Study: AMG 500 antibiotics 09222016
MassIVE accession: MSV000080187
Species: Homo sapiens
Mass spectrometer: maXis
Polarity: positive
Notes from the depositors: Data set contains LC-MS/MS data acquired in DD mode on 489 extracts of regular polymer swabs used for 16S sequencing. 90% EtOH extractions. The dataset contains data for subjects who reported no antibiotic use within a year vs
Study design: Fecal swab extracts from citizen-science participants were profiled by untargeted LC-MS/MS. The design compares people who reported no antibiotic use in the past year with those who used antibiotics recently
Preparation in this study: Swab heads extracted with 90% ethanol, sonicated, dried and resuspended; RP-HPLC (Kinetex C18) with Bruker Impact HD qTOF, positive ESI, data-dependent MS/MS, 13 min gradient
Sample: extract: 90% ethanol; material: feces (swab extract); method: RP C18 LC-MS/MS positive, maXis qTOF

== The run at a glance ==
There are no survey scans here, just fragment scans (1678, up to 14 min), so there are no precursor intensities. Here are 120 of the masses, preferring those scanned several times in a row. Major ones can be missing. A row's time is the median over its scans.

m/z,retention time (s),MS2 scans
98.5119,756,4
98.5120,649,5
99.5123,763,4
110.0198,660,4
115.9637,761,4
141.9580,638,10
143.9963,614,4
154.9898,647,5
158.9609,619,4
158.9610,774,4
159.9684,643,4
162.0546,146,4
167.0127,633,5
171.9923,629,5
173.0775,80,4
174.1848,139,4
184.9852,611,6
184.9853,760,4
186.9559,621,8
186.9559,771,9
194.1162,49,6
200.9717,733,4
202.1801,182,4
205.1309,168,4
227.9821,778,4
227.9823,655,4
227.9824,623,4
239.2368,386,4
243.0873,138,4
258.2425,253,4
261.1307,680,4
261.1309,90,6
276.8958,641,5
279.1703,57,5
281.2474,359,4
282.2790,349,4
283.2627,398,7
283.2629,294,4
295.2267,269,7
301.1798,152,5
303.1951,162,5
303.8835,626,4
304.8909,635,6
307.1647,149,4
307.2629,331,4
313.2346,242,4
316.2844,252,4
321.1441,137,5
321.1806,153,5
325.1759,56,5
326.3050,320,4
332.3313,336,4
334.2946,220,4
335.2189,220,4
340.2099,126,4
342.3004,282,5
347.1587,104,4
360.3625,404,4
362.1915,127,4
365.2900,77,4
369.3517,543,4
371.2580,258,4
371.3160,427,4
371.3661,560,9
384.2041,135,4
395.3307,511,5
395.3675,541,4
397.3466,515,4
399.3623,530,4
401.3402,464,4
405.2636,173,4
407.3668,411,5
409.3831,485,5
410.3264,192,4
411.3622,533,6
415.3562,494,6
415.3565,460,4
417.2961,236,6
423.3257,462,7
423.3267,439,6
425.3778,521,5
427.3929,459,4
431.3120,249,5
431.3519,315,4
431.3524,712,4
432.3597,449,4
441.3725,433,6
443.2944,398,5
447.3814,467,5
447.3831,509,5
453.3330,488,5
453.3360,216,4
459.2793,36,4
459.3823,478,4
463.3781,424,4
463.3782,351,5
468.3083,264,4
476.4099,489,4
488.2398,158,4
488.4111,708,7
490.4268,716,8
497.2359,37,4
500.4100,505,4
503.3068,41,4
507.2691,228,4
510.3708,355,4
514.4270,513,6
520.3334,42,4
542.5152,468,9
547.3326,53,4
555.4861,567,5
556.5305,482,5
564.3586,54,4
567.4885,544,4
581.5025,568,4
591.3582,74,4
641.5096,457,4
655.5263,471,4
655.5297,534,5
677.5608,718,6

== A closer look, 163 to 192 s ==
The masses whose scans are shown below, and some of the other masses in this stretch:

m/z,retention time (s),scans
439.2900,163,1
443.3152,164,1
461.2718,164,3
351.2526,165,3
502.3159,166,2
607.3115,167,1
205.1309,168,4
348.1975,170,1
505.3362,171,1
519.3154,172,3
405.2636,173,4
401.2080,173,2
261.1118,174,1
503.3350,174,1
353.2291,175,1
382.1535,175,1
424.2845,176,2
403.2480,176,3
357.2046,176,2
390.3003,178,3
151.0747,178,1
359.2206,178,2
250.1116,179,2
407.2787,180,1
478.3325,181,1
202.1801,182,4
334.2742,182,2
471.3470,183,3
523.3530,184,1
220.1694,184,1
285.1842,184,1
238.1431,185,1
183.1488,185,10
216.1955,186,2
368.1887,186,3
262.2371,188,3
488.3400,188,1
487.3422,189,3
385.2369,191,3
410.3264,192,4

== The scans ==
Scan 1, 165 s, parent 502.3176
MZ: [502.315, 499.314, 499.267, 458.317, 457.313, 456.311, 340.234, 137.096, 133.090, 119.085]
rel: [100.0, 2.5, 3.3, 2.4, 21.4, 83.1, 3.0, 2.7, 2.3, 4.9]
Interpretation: Ion formula probably C29H44NO6+. A better scan would help confirm this. Confidence 0.68.
Fragment ions:
  502.315 C29H44NO6+ precursor
  456.311 C28H42NO4+ (CH2O2 lost)
  119.085 C9H11+

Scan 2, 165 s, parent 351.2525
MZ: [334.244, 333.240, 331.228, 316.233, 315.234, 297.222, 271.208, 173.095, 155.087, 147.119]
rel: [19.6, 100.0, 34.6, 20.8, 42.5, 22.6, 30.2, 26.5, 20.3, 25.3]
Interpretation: Likely formula C21H34O4 ([M+H]+, ion C21H35O4+).

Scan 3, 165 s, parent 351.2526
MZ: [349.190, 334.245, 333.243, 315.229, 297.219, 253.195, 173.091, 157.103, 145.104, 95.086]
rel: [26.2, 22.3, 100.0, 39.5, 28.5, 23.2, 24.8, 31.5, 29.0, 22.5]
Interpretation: Mass differences fit 3 H2O to 297.219.

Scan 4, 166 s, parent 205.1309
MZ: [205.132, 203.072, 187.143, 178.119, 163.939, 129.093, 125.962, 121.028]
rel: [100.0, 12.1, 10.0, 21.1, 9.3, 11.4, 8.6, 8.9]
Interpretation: Ion formula probably C10H18N2NaO+. A better scan would help confirm this.

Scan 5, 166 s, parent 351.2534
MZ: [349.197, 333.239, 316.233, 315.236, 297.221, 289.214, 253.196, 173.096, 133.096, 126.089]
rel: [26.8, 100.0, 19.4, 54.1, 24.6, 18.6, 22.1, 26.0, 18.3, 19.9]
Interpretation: Composition C21H35O4+; not identified further.

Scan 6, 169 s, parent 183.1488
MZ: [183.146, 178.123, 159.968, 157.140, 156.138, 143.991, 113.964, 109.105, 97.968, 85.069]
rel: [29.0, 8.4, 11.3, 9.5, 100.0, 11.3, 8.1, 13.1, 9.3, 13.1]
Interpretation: Likely formula C10H18N2O ([M+H]+, ion C10H19N2O+). A better scan would help confirm this. Confidence 0.86.
Fragment ions:
  156.138 C9H18NO+ (HCN lost)

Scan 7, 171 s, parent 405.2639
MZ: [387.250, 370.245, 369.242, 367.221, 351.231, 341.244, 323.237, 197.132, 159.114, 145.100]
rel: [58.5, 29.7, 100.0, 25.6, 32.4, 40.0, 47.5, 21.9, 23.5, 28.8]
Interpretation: Likely formula C24H36O5 ([M+H]+, ion C24H37O5+).

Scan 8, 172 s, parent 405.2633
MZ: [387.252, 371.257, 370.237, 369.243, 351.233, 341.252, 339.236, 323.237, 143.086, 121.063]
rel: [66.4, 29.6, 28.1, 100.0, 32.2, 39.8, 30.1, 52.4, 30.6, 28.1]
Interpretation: Composition C24H37O5+; not identified further.

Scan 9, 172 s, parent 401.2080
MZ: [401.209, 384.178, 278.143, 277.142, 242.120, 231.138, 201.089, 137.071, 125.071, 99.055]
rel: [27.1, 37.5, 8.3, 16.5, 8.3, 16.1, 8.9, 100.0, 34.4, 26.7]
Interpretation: Composition C22H29N2O5+; not identified further. Confidence 0.94.
Fragment ions:
  401.209 C22H29N2O5+ precursor
  384.178 C22H26NO5+ (NH3 lost)
  277.142 C16H21O4+ (C6H8N2O lost)
  231.138 C15H19O2+ (C7H10N2O3 lost)
  201.089 C13H13O2+
  137.071 C7H9N2O+
  125.071 C6H9N2O+
  99.055 C4H7N2O+

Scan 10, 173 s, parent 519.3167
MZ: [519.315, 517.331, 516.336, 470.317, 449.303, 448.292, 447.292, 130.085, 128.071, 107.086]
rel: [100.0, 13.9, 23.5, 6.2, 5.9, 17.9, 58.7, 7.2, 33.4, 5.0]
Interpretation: By mass alone: 128.071 C6H10NO2+.

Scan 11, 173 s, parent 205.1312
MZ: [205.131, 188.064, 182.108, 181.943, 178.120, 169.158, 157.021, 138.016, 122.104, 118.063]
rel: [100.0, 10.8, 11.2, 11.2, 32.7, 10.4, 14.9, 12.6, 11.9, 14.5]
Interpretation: Composition C10H18N2NaO+; not identified further. A better scan would help confirm this.

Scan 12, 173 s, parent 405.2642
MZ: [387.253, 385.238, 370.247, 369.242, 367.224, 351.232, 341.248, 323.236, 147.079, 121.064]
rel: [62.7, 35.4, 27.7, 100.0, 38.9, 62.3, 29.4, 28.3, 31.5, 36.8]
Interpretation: Composition C24H37O5+; not identified further.

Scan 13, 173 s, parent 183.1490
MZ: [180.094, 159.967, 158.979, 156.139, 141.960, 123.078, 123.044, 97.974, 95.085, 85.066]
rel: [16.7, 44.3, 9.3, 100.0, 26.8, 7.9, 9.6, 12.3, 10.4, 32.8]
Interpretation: By mass alone: 95.085 C7H11+.

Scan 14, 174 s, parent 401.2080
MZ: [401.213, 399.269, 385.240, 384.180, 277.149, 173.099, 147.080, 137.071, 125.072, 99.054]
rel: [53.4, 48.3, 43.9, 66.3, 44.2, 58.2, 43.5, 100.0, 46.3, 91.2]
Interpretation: Mass differences fit NH3 to 384.180. By mass alone: 137.071 C7H9N2O+.

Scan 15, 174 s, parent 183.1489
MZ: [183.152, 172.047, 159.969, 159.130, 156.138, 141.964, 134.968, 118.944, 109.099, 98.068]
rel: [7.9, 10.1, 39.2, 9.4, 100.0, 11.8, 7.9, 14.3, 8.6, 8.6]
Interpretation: Likely formula C10H18N2O ([M+H]+, ion C10H19N2O+). A better scan would help confirm this. Confidence 0.90.
Fragment ions:
  156.138 C9H18NO+ (HCN lost)

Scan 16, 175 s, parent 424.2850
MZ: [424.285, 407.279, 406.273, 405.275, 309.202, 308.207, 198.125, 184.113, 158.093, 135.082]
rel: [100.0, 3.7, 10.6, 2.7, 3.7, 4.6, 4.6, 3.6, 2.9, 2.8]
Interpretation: Ion formula probably C27H38NO3+. A better scan would help confirm this.

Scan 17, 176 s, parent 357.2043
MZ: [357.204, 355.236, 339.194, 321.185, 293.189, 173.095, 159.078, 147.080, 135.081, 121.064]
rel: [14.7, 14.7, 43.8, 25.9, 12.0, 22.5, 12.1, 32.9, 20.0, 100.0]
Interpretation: Likely formula C22H28O4 ([M+H]+, ion C22H29O4+). A better scan would help confirm this. Confidence 0.88.
Chance of each structure for C22H28O4 [M+H]+:
  CC(C(=O)O)C1CCC2C3CCC4=CC(=O)C=CC4(C)C3C(=O)CC12C 0.07
  CC1CC2C3CCC4=CC(=O)C=CC4(C)C3CCC2(C)C1C(=O)C(=O)O 0.04
  CC(C(=O)O)C1CCC2C3CCC4=CC(=O)C=CC4(C)C3CC(=O)C12C (in silico) 0.04
  CC1CC2C3CCC4=CC(=O)C=CC4(C)C34OC4CC2(C)C1C(=O)CO 0.03
  other 0.82
Fragment ions:
  357.204 C22H29O4+ precursor
  339.194 C22H27O3+ (H2O lost)
  293.189 C21H25O+ (CH2O2 + H2O lost)
  173.095 C12H13O+ (C10H16O3 lost)
  147.080 C10H11O+
  121.064 C8H9O+

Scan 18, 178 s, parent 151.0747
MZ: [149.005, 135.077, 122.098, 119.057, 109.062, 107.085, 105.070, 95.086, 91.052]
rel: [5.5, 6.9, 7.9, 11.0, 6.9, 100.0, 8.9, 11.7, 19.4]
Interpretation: Composition C9H11O2+; not identified further. A better scan would help confirm this. Confidence 0.91.
Fragment ions:
  107.085 C8H11+ (CO2 lost)
  105.070 C8H9+ (CH2O2 lost)
  95.086 C7H11+ (C2O2 lost)

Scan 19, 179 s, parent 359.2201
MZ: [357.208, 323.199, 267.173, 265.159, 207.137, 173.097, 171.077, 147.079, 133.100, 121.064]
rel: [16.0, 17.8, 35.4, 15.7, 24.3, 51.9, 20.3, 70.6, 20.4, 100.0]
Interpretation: Likely formula C22H30O4 ([M+H]+, ion C22H31O4+). Confidence 0.93. Class: Steroids and steroid derivatives.
Fragment ions:
  323.199 C22H27O2+ (2 H2O lost)
  267.173 C19H23O+ (C3H8O3 lost)
  265.159 C19H21O+
  207.137 C13H19O2+ (C9H12O2 lost)
  133.100 C10H13+
  121.064 C8H9O+

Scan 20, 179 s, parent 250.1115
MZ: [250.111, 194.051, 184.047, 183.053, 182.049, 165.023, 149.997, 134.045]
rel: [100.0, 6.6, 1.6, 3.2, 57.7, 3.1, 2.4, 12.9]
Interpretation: Ion formula probably C11H16N5S+. A better scan would help confirm this. Confidence 0.70.
Chance of each structure for C11H15N5S [M+H]+:
  N-(3-methylbut-2-enyl)-2-methylsulfanyl-7H-purin-6-amine, CSc1nc(NCC=C(C)C)c2[nH]cnc2n1 0.26
  other 0.74
Fragment ions:
  250.111 C11H16N5S+ precursor
  182.049 C6H8N5S+ (C5H8 lost)
  134.045 C5H4N5+ (C6H12S lost)

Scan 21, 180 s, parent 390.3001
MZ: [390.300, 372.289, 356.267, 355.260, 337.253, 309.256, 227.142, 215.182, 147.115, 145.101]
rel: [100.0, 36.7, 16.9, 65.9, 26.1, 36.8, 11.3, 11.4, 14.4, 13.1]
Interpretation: Likely formula C24H39NO3 ([M+H]+, ion C24H40NO3+). Confidence 0.76. Class: Steroids and steroid derivatives.
Fragment ions:
  390.300 C24H40NO3+ precursor
  372.289 C24H38NO2+ (H2O lost)
  355.260 C24H35O2+ (H2O + NH3 lost)
  309.256 C23H33+
  145.101 C11H13+

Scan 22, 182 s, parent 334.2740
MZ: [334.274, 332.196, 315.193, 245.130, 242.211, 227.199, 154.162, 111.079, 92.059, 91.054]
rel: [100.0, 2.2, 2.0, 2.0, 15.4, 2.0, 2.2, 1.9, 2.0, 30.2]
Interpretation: Composition C21H36NO2+; not identified further. Confidence 0.95.
Chance of each structure:
  benzyl-(2-decoxy-2-oxoethyl)-dimethylazanium, CCCCCCCCCCOC(=O)C[N+](C)(C)Cc1ccccc1 as [M]+ 0.20
  benzyl N-tridecylcarbamate, CCCCCCCCCCCCCNC(=O)OCc1ccccc1 as [M+H]+ 0.08
  other 0.72
Fragment ions:
  334.274 C21H36NO2+ precursor
  242.211 C14H28NO2+ (C7H8 lost)
  111.079 C7H11O+
  91.054 C7H7+

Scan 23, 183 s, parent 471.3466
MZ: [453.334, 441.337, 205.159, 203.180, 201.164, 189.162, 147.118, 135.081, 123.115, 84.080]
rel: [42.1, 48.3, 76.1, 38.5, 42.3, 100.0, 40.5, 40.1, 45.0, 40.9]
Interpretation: Mass differences fit H2O to 453.334. By mass alone: 84.080 C5H10N+.

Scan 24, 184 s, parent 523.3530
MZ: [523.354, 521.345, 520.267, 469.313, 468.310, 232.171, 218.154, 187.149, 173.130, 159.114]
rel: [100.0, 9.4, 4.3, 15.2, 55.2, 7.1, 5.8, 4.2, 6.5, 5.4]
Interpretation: Ion formula probably C32H47N2O4+. Confidence 0.51.
Fragment ions:
  523.354 C32H47N2O4+ precursor
  468.310 C29H42NO4+ (C3H5N lost)
  218.154 C14H20NO+

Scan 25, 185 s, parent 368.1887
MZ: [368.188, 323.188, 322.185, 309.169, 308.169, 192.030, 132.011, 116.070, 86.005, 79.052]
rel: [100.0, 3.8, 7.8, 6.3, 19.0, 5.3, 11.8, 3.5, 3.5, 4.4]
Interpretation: Composition C19H30NO4S+; not identified further. A better scan would help confirm this.

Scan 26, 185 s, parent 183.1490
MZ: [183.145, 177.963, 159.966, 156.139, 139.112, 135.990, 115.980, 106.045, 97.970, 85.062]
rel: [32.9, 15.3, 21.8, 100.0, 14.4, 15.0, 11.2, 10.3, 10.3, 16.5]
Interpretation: Composition C10H19N2O+; not identified further. A better scan would help confirm this.

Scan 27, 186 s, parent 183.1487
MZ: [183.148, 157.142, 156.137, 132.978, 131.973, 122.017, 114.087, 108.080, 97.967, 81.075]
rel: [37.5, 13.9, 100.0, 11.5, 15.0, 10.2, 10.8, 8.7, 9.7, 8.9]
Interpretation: Likely formula C10H18N2O ([M+H]+, ion C10H19N2O+). A better scan would help confirm this. Confidence 0.86.
Fragment ions:
  183.148 C10H19N2O+ precursor
  156.137 C9H18NO+ (HCN lost)
  108.080 C7H10N+ (C3H9NO lost)

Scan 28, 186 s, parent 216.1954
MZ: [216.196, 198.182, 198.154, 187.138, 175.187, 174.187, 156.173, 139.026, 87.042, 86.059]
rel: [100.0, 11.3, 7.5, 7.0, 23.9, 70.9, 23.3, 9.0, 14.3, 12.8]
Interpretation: Composition C12H26NO2+; not identified further. A better scan would help confirm this.

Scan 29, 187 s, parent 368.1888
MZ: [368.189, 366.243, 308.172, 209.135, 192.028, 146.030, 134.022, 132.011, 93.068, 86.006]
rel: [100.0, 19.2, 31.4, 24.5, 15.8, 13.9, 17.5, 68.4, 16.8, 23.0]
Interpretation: Ion formula probably C19H30NO4S+.

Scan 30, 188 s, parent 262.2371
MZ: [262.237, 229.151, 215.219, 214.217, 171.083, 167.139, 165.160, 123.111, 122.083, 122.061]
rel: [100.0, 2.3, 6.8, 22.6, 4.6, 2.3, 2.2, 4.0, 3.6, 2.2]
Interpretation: Ion formula probably C14H32NO3+. A better scan would help confirm this.

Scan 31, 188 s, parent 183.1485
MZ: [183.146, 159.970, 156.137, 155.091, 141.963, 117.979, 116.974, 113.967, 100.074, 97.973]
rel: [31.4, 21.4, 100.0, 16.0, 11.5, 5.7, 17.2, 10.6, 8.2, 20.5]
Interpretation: Likely formula C10H18N2O ([M+H]+, ion C10H19N2O+). A better scan would help confirm this. Confidence 0.85.
Fragment ions:
  183.146 C10H19N2O+ precursor
  156.137 C9H18NO+ (HCN lost)

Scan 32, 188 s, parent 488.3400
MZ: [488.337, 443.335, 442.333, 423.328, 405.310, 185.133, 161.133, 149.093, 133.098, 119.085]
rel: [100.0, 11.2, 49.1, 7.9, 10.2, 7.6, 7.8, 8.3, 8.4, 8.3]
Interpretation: Mass differences fit CH2O2 to 442.333. By mass alone: 119.085 C9H11+.

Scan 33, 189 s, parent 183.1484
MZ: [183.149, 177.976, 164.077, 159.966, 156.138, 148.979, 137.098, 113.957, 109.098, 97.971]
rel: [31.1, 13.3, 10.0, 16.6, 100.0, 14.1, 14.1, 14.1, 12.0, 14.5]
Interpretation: Likely formula C10H18N2O ([M+H]+, ion C10H19N2O+). A better scan would help confirm this. Confidence 0.87.
Fragment ions:
  183.149 C10H19N2O+ precursor
  156.138 C9H18NO+ (HCN lost)

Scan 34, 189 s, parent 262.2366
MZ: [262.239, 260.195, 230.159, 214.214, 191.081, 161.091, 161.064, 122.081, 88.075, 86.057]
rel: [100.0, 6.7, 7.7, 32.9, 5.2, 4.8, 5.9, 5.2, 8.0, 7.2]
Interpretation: By mass alone: 122.081 C4H12NO3+, 88.075 C4H10NO+.

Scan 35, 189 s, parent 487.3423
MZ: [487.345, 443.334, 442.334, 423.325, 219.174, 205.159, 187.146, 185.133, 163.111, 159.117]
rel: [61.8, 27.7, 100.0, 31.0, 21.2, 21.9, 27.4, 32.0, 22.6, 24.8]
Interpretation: Mass differences fit CH2O2 + H2O to 423.325.

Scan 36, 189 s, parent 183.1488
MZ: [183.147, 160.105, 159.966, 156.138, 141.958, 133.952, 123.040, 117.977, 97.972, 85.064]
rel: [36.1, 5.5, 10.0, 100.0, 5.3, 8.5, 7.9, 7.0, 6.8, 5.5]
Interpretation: Likely formula C10H18N2O ([M+H]+, ion C10H19N2O+). A better scan would help confirm this. Confidence 0.89.
Fragment ions:
  183.147 C10H19N2O+ precursor
  156.138 C9H18NO+ (HCN lost)
  85.064 C5H9O+ (C5H10N2 lost)

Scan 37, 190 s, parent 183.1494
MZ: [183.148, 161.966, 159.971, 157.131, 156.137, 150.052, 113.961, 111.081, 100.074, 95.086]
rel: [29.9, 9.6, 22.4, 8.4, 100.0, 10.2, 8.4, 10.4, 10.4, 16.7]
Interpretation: Likely formula C10H18N2O ([M+H]+, ion C10H19N2O+). A better scan would help confirm this. Confidence 0.89.
Fragment ions:
  183.148 C10H19N2O+ precursor
  156.137 C9H18NO+ (HCN lost)
  111.081 C7H11O+ (C3H8N2 lost)

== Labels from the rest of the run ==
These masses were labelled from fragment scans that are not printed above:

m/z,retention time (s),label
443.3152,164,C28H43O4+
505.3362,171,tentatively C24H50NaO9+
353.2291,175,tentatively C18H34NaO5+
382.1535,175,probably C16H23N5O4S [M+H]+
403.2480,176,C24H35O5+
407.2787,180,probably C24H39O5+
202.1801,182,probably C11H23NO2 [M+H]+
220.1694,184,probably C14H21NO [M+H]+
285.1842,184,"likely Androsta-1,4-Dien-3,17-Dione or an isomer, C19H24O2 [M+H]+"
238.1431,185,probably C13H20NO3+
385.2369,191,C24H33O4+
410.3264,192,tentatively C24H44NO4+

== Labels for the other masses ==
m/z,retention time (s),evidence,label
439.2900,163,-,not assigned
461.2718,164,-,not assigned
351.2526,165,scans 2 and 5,probably C21H34O4 [M+H]+
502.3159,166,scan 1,tentatively C29H44NO6+
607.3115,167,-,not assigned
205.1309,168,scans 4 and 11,tentatively C10H18N2NaO+
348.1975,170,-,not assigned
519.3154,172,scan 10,not assigned
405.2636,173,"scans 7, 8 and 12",probably C24H36O5 [M+H]+
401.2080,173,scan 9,C22H29N2O5+
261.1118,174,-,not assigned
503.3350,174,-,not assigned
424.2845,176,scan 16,tentatively C27H38NO3+
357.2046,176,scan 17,probably C22H28O4 [M+H]+
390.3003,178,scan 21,probably C24H39NO3 [M+H]+
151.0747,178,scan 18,probably C9H11O2+
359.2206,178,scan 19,probably C22H30O4 [M+H]+
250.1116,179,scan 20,tentatively C11H16N5S+
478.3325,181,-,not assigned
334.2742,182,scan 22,C21H36NO2+
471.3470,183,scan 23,not assigned
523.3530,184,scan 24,tentatively C32H47N2O4+
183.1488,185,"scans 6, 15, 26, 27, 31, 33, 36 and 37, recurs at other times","probably C10H18N2O [M+H]+ (perhaps background, or a peak's tail)"
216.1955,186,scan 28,probably C12H26NO2+
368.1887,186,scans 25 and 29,probably C19H30NO4S+
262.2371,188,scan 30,tentatively C14H32NO3+
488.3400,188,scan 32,not assigned
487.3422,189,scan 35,not assigned